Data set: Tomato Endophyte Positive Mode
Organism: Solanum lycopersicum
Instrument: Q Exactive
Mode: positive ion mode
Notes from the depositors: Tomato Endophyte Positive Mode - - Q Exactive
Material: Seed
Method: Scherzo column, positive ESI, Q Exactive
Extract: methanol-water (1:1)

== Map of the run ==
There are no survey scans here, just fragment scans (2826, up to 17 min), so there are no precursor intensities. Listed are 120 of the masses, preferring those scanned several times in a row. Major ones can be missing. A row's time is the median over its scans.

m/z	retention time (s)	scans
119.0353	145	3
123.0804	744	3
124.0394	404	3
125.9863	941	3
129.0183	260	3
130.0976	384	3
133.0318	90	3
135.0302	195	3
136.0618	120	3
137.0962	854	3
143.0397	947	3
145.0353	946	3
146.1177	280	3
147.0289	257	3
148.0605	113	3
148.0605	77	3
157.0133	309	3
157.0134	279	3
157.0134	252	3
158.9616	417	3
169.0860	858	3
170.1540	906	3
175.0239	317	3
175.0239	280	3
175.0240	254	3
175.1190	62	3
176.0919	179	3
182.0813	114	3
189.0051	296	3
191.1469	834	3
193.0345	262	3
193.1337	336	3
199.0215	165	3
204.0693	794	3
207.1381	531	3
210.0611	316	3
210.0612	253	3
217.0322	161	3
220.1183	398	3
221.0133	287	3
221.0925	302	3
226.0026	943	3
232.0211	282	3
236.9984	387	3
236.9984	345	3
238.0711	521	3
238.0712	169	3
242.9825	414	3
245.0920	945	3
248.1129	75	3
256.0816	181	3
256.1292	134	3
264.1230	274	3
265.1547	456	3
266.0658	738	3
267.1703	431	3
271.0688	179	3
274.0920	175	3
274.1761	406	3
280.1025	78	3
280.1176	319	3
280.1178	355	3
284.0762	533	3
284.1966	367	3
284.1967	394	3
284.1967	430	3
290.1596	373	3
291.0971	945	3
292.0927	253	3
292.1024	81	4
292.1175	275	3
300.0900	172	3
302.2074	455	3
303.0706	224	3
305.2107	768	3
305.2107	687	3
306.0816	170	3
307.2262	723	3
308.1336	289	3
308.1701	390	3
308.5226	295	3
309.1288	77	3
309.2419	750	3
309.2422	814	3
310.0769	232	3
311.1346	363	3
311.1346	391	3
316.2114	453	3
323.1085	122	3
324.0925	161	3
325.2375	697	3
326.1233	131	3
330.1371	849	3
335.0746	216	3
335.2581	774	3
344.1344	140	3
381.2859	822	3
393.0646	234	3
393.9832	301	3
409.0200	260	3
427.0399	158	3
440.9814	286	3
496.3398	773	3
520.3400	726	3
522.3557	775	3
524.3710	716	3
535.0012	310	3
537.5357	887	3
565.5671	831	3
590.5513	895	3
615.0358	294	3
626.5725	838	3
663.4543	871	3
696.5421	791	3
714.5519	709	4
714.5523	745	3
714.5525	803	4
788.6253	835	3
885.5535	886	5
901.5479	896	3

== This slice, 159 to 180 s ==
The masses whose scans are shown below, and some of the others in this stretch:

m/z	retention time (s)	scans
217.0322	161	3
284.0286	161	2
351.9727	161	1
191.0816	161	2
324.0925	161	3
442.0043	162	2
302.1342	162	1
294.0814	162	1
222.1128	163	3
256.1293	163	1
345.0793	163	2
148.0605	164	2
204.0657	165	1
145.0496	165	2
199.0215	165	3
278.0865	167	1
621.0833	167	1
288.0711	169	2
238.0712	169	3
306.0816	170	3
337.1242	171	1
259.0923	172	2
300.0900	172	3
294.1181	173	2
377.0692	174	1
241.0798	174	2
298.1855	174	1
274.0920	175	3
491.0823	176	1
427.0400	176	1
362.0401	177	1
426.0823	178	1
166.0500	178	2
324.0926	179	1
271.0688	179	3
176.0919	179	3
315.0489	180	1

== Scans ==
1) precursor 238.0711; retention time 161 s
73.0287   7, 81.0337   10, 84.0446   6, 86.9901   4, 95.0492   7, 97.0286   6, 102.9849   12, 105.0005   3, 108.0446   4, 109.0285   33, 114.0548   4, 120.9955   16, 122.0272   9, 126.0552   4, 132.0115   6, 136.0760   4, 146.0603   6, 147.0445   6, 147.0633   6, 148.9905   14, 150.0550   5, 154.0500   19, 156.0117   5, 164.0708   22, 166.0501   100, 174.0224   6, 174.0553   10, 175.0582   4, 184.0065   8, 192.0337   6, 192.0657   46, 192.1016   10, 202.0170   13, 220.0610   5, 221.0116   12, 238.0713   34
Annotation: Likely formula C11H11NO5 ([M+H]+, ion C11H12NO5+). Confidence 0.70.
Peak assignments: 73.0287 = C3H5O2+ | 81.0337 = C5H5O+ | 84.0446 = C4H6NO+ | 95.0492 = C6H7O+ | 97.0286 = C5H5O2+ | 108.0446 = C6H6NO+ | 109.0285 = C6H5O2+ | 126.0552 = C6H8NO2+ | 146.0603 = C9H8NO+ | 147.0445 = C9H7O2+ | 150.0550 = C8H8NO2+ | 154.0500 = C7H8NO3+ | 164.0708 = C9H10NO2+ | 166.0501 = C8H8NO3+ | 174.0553 = C10H8NO2+ | 192.0657 = C10H10NO3+ | 220.0610 = C11H10NO4+ | 238.0713 = precursor

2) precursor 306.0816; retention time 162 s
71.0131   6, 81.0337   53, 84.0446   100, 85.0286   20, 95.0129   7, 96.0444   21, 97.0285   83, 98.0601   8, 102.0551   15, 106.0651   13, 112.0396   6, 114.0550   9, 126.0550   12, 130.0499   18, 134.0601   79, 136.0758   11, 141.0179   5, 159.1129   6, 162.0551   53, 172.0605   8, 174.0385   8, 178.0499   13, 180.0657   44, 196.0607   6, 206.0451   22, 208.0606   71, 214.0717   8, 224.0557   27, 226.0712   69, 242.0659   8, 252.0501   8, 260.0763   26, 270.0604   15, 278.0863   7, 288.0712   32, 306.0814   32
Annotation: Reads as calcium adduct ion (CaC5H20N3O9+). Confidence 0.52.

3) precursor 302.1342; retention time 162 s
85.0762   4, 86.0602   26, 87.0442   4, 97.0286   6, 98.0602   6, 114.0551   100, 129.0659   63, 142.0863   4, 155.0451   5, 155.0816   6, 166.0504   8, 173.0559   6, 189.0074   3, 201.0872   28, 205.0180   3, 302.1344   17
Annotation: Low-mass fragments fit 173.0559 C6H9N2O4+, 155.0816 C7H11N2O2+, 129.0659 C5H9N2O2+, 114.0551 C5H8NO2+, 98.0602 C5H8NO+, 97.0286 C5H5O2+, 86.0602 C4H8NO+. Ranked ion formulas (unconfirmed): C12H20N3O6+ 0.19.

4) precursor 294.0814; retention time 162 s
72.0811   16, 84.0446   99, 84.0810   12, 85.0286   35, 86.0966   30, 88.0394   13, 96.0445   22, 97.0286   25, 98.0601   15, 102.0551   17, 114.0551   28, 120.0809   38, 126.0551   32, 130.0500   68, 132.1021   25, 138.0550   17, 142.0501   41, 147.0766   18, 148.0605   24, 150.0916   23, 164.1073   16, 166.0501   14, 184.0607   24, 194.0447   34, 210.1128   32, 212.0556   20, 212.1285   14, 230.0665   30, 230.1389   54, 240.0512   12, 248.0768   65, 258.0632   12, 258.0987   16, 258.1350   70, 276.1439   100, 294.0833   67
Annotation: Precursor loses CH2O2 to 248.0768, CH2O2 + H2O to 230.0665. Low-mass fragments fit 164.1073 C10H14NO+, 150.0916 C9H12NO+, 147.0766 C5H11N2O3+, 142.0501 C6H8NO3+, 138.0550 C7H8NO2+, 132.1021 C6H14NO2+, 130.0500 C5H8NO3+, 126.0551 C6H8NO2+, 120.0809 C8H10N+, 114.0551 C5H8NO2+, 102.0551 C4H8NO2+, 98.0601 C5H8NO+, 97.0286 C5H5O2+, 96.0445 C5H6NO+, 88.0394 C3H6NO2+, 86.0966 C5H12N+, 85.0286 C4H5O2+, 84.0810 C5H10N+, 84.0446 C4H6NO+, 72.0811 C4H10N+. Possible markers: 120.0809 (phenylalanine immonium), 86.0966 (leucine or isoleucine immonium), 84.0446 (glutamate or glutamine fragment).

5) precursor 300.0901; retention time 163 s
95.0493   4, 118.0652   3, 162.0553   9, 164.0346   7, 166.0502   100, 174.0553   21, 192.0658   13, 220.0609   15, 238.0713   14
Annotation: Likely formula C13H18NO5S ([M]+, ion C13H18NO5S+). Confidence 0.87.
Structure candidates for C13H18NO5S [M]+, most likely first: 21% C[S+](C)CCC(Nc1cc(C(=O)O)ccc1O)C(=O)O (in silico) | 79% something else
Peak assignments: 162.0553 = C9H8NO2+ | 164.0346 = C8H6NO3+ | 166.0502 = C8H8NO3+ | 174.0553 = C10H8NO2+ | 192.0658 = C10H10NO3+ | 220.0609 = C11H10NO4+ | 238.0713 = C11H12NO5+

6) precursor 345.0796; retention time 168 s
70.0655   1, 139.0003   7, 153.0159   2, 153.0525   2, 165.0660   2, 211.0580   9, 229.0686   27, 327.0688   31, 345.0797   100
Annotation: Likely formula C12H18O10 ([M+Na]+, ion C12H18NaO10+). Confidence 0.98.
Structure candidates for C12H18O10 [M+Na]+, most likely first: 37% Lepidimoic acid, CC1OC(O)C(OC2OC(C(=O)O)=CC(O)C2O)C(O)C1O | 14% CC(O)C(O)C(O)C(C=O)OC1OC(C(=O)O)=CC(O)C1O | 4% CC(O)C1OC(O)C(OC2OC(C(=O)O)=CC(O)C2O)C1O | 45% something else
Peak assignments: 139.0003 = C4H4NaO4+ | 153.0159 = C5H6NaO4+ | 153.0525 = C6H10NaO3+ | 211.0580 = C8H12NaO5+ | 229.0686 = C8H14NaO6+ | 327.0688 = C12H16NaO9+ | 345.0797 = precursor

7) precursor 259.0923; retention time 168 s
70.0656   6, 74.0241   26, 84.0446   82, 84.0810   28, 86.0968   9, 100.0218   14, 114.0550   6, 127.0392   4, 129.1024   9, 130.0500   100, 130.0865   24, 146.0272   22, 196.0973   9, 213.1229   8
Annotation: The ion at 130.0500 would be the monomer if this is a proton-bound dimer. Precursor loses C5H7NO3 to 130.0500. Ranked ion formulas (unconfirmed): C10H15N2O6+ 0.65. The first would be C10H14N2O6 as [M+H]+. Assuming C10H15N2O6+: fragment formulas: 130.0865 C6H12NO2+, 130.0500 C5H8NO3+, 129.1024 C6H13N2O+, 127.0392 C6H7O3+, 114.0550 C5H8NO2+, 86.0968 C5H12N+, 84.0810 C5H10N+, 84.0446 C4H6NO+, 74.0241 C2H4NO2+, 70.0656 C4H8N+.

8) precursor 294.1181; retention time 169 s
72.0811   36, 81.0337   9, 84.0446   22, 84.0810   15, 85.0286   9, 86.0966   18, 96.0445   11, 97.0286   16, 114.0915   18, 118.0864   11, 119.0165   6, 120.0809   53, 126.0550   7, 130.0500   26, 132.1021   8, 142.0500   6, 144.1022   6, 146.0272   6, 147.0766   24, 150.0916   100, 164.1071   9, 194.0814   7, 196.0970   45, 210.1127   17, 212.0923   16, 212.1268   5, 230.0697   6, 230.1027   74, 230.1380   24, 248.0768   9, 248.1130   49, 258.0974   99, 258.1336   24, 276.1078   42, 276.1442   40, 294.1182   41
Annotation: Likely formula C11H19NO8 ([M+H]+, ion C11H20NO8+). Confidence 0.93.
Structure candidates for C11H19NO8 [M+H]+, most likely first: 17% CC(C)C(NC(=O)C1OC(O)C(O)C(O)C1O)C(=O)O (in silico) | 3% CC(C)C(NC(=O)C(O)C(O)C(O)C(O)C=O)C(=O)O (in silico) | 80% something else
Peak assignments: 72.0811 = C4H10N+ | 81.0337 = C5H5O+ | 84.0446 = C4H6NO+ | 84.0810 = C5H10N+ | 85.0286 = C4H5O2+ | 86.0966 = C5H12N+ | 96.0445 = C5H6NO+ | 97.0286 = C5H5O2+ | 114.0915 = C6H12NO+ | 118.0864 = C5H12NO2+ | 120.0809 = C8H10N+ | 126.0550 = C6H8NO2+ | 130.0500 = C5H8NO3+ | 132.1021 = C6H14NO2+ | 142.0500 = C6H8NO3+ | 144.1022 = C7H14NO2+ | 150.0916 = C9H12NO+ | 164.1071 = C10H14NO+ | 194.0814 = C10H12NO3+ | 196.0970 = C10H14NO3+ | 212.0923 = C10H14NO4+ | 230.1027 = C10H16NO5+ | 248.0768 = C9H14NO7+ | 248.1130 = C10H18NO6+ | 258.0974 = C11H16NO6+ | 276.1078 = C11H18NO7+ | 294.1182 = precursor

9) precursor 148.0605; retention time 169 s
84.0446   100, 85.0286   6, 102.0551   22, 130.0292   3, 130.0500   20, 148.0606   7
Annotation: Putatively glutamic acid (C5H9NO4, [M+H]+): NC(CCC(=O)O)C(=O)O.
Peak assignments: 84.0446 = C4H6NO+ | 85.0286 = C4H5O2+ | 102.0551 = C4H8NO2+ | 130.0500 = C5H8NO3+ | 148.0606 = precursor

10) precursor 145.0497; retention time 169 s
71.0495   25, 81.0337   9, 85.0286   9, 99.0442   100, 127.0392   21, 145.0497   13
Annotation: Ion formula C6H9O4+; adduct and structure open. Confidence 1.00.
Peak assignments: 71.0495 = C4H7O+ | 81.0337 = C5H5O+ | 85.0286 = C4H5O2+ | 99.0442 = C5H7O2+ | 127.0392 = C6H7O3+ | 145.0497 = precursor

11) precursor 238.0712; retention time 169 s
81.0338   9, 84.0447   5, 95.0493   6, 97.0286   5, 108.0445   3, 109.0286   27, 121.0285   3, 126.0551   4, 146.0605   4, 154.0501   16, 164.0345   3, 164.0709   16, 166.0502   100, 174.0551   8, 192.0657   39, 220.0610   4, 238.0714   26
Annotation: Ion formula C11H12NO5+; adduct and structure open. Confidence 0.99.
Peak assignments: 81.0338 = C5H5O+ | 84.0447 = C4H6NO+ | 95.0493 = C6H7O+ | 97.0286 = C5H5O2+ | 109.0286 = C6H5O2+ | 146.0605 = C9H8NO+ | 154.0501 = C7H8NO3+ | 164.0709 = C9H10NO2+ | 166.0502 = C8H8NO3+ | 174.0551 = C10H8NO2+ | 192.0657 = C10H10NO3+ | 220.0610 = C11H10NO4+ | 238.0714 = precursor

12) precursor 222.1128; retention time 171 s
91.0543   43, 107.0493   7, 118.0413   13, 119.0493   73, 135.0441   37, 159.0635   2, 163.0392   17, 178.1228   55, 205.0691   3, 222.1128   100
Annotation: Ion formula C12H16NO3+; adduct and structure open. Confidence 1.00.
Peak assignments: 91.0543 = C7H7+ | 107.0493 = C7H7O+ | 118.0413 = C8H6O+• | 119.0493 = C8H7O+ | 135.0441 = C8H7O2+ | 163.0392 = C9H7O3+ | 178.1228 = C11H16NO+ | 222.1128 = precursor

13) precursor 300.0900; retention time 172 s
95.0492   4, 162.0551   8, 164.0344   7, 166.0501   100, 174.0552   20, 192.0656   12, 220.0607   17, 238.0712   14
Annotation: Likely formula C13H18NO5S ([M]+, ion C13H18NO5S+). Confidence 0.87.
Structure candidates for C13H18NO5S [M]+, most likely first: 21% C[S+](C)CCC(Nc1cc(C(=O)O)ccc1O)C(=O)O (in silico) | 79% something else
Peak assignments: 95.0492 = C6H7O+ | 162.0551 = C9H8NO2+ | 164.0344 = C8H6NO3+ | 166.0501 = C8H8NO3+ | 174.0552 = C10H8NO2+ | 192.0656 = C10H10NO3+ | 220.0607 = C11H10NO4+ | 238.0712 = C11H12NO5+

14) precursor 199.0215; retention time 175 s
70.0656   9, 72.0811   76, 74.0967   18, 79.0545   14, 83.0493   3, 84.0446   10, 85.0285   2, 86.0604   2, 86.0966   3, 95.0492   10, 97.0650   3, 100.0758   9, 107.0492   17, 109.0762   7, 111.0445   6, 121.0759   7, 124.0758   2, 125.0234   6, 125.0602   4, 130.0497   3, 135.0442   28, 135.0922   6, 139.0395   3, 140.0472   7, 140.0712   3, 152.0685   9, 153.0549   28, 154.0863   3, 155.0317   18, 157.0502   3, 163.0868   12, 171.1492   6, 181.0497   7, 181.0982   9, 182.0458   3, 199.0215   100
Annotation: Precursor loses CO2 to 155.0317.

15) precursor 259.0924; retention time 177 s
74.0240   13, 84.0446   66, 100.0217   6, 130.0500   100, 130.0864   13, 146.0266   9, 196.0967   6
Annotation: Ion formula C10H15N2O6+; adduct and structure open. Confidence 1.00. Class: Carboxylic acids and derivatives.
Peak assignments: 74.0240 = C2H4NO2+ | 84.0446 = C4H6NO+ | 130.0500 = C5H8NO3+ | 130.0864 = C6H12NO2+

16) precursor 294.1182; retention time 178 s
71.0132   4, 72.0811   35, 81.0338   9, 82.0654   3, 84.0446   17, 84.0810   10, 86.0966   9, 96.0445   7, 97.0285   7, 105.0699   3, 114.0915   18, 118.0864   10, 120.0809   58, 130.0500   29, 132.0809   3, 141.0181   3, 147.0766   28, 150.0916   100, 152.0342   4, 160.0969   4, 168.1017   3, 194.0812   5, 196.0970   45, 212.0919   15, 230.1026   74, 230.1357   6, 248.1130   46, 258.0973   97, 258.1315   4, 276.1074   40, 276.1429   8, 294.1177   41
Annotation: Likely formula C11H19NO8 ([M+H]+, ion C11H20NO8+). Confidence 0.88. Class: Carboxylic acids and derivatives.
Structure candidates for C11H19NO8 [M+H]+, most likely first: 12% CC(C)C(NC(=O)C1OC(O)C(O)C(O)C1O)C(=O)O (in silico) | 4% CC(C)C(NC(=O)C(O)C(O)C(O)C(O)C=O)C(=O)O (in silico) | 84% something else
Peak assignments: 72.0811 = C4H10N+ | 81.0338 = C5H5O+ | 84.0446 = C4H6NO+ | 84.0810 = C5H10N+ | 86.0966 = C5H12N+ | 96.0445 = C5H6NO+ | 97.0285 = C5H5O2+ | 114.0915 = C6H12NO+ | 118.0864 = C5H12NO2+ | 120.0809 = C8H10N+ | 130.0500 = C5H8NO3+ | 150.0916 = C9H12NO+ | 194.0812 = C10H12NO3+ | 196.0970 = C10H14NO3+ | 212.0919 = C10H14NO4+ | 230.1026 = C10H16NO5+ | 248.1130 = C10H18NO6+ | 258.0973 = C11H16NO6+ | 276.1074 = C11H18NO7+ | 294.1177 = precursor

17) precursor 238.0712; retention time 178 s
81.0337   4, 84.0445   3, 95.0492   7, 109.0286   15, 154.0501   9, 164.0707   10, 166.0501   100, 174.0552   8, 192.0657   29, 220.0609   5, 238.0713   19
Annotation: Ion formula C11H12NO5+; adduct and structure open. Confidence 0.99.
Peak assignments: 81.0337 = C5H5O+ | 95.0492 = C6H7O+ | 109.0286 = C6H5O2+ | 154.0501 = C7H8NO3+ | 164.0707 = C9H10NO2+ | 166.0501 = C8H8NO3+ | 174.0552 = C10H8NO2+ | 192.0657 = C10H10NO3+ | 220.0609 = C11H10NO4+ | 238.0713 = precursor

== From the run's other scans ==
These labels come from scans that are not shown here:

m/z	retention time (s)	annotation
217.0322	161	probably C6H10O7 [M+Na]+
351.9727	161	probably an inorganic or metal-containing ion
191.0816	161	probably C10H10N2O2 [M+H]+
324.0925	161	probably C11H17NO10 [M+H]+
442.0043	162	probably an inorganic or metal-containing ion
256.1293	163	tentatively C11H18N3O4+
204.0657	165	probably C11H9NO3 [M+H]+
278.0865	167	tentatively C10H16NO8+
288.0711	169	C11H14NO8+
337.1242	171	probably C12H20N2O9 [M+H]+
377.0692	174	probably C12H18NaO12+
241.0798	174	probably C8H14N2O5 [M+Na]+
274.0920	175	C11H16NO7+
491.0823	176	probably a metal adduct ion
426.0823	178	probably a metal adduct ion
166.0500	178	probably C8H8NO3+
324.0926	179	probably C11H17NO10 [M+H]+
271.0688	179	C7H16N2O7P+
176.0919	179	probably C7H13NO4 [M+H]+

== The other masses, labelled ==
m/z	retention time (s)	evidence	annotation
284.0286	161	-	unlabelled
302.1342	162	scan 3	unlabelled
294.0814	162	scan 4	unlabelled
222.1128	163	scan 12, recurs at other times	C12H16NO3+ (perhaps background, or a peak's tail)
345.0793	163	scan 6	probably C12H18O10 [M+Na]+
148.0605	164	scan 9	putatively glutamic acid, C5H9NO4 [M+H]+
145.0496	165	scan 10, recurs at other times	C6H9O4+ (perhaps background, or a peak's tail)
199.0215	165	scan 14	unlabelled
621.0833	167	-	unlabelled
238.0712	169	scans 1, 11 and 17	probably C11H11NO5 [M+H]+
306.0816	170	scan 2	probably a calcium adduct ion
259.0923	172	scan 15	C10H15N2O6+
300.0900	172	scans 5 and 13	probably C13H18NO5S [M]+
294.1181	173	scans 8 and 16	probably C11H19NO8 [M+H]+
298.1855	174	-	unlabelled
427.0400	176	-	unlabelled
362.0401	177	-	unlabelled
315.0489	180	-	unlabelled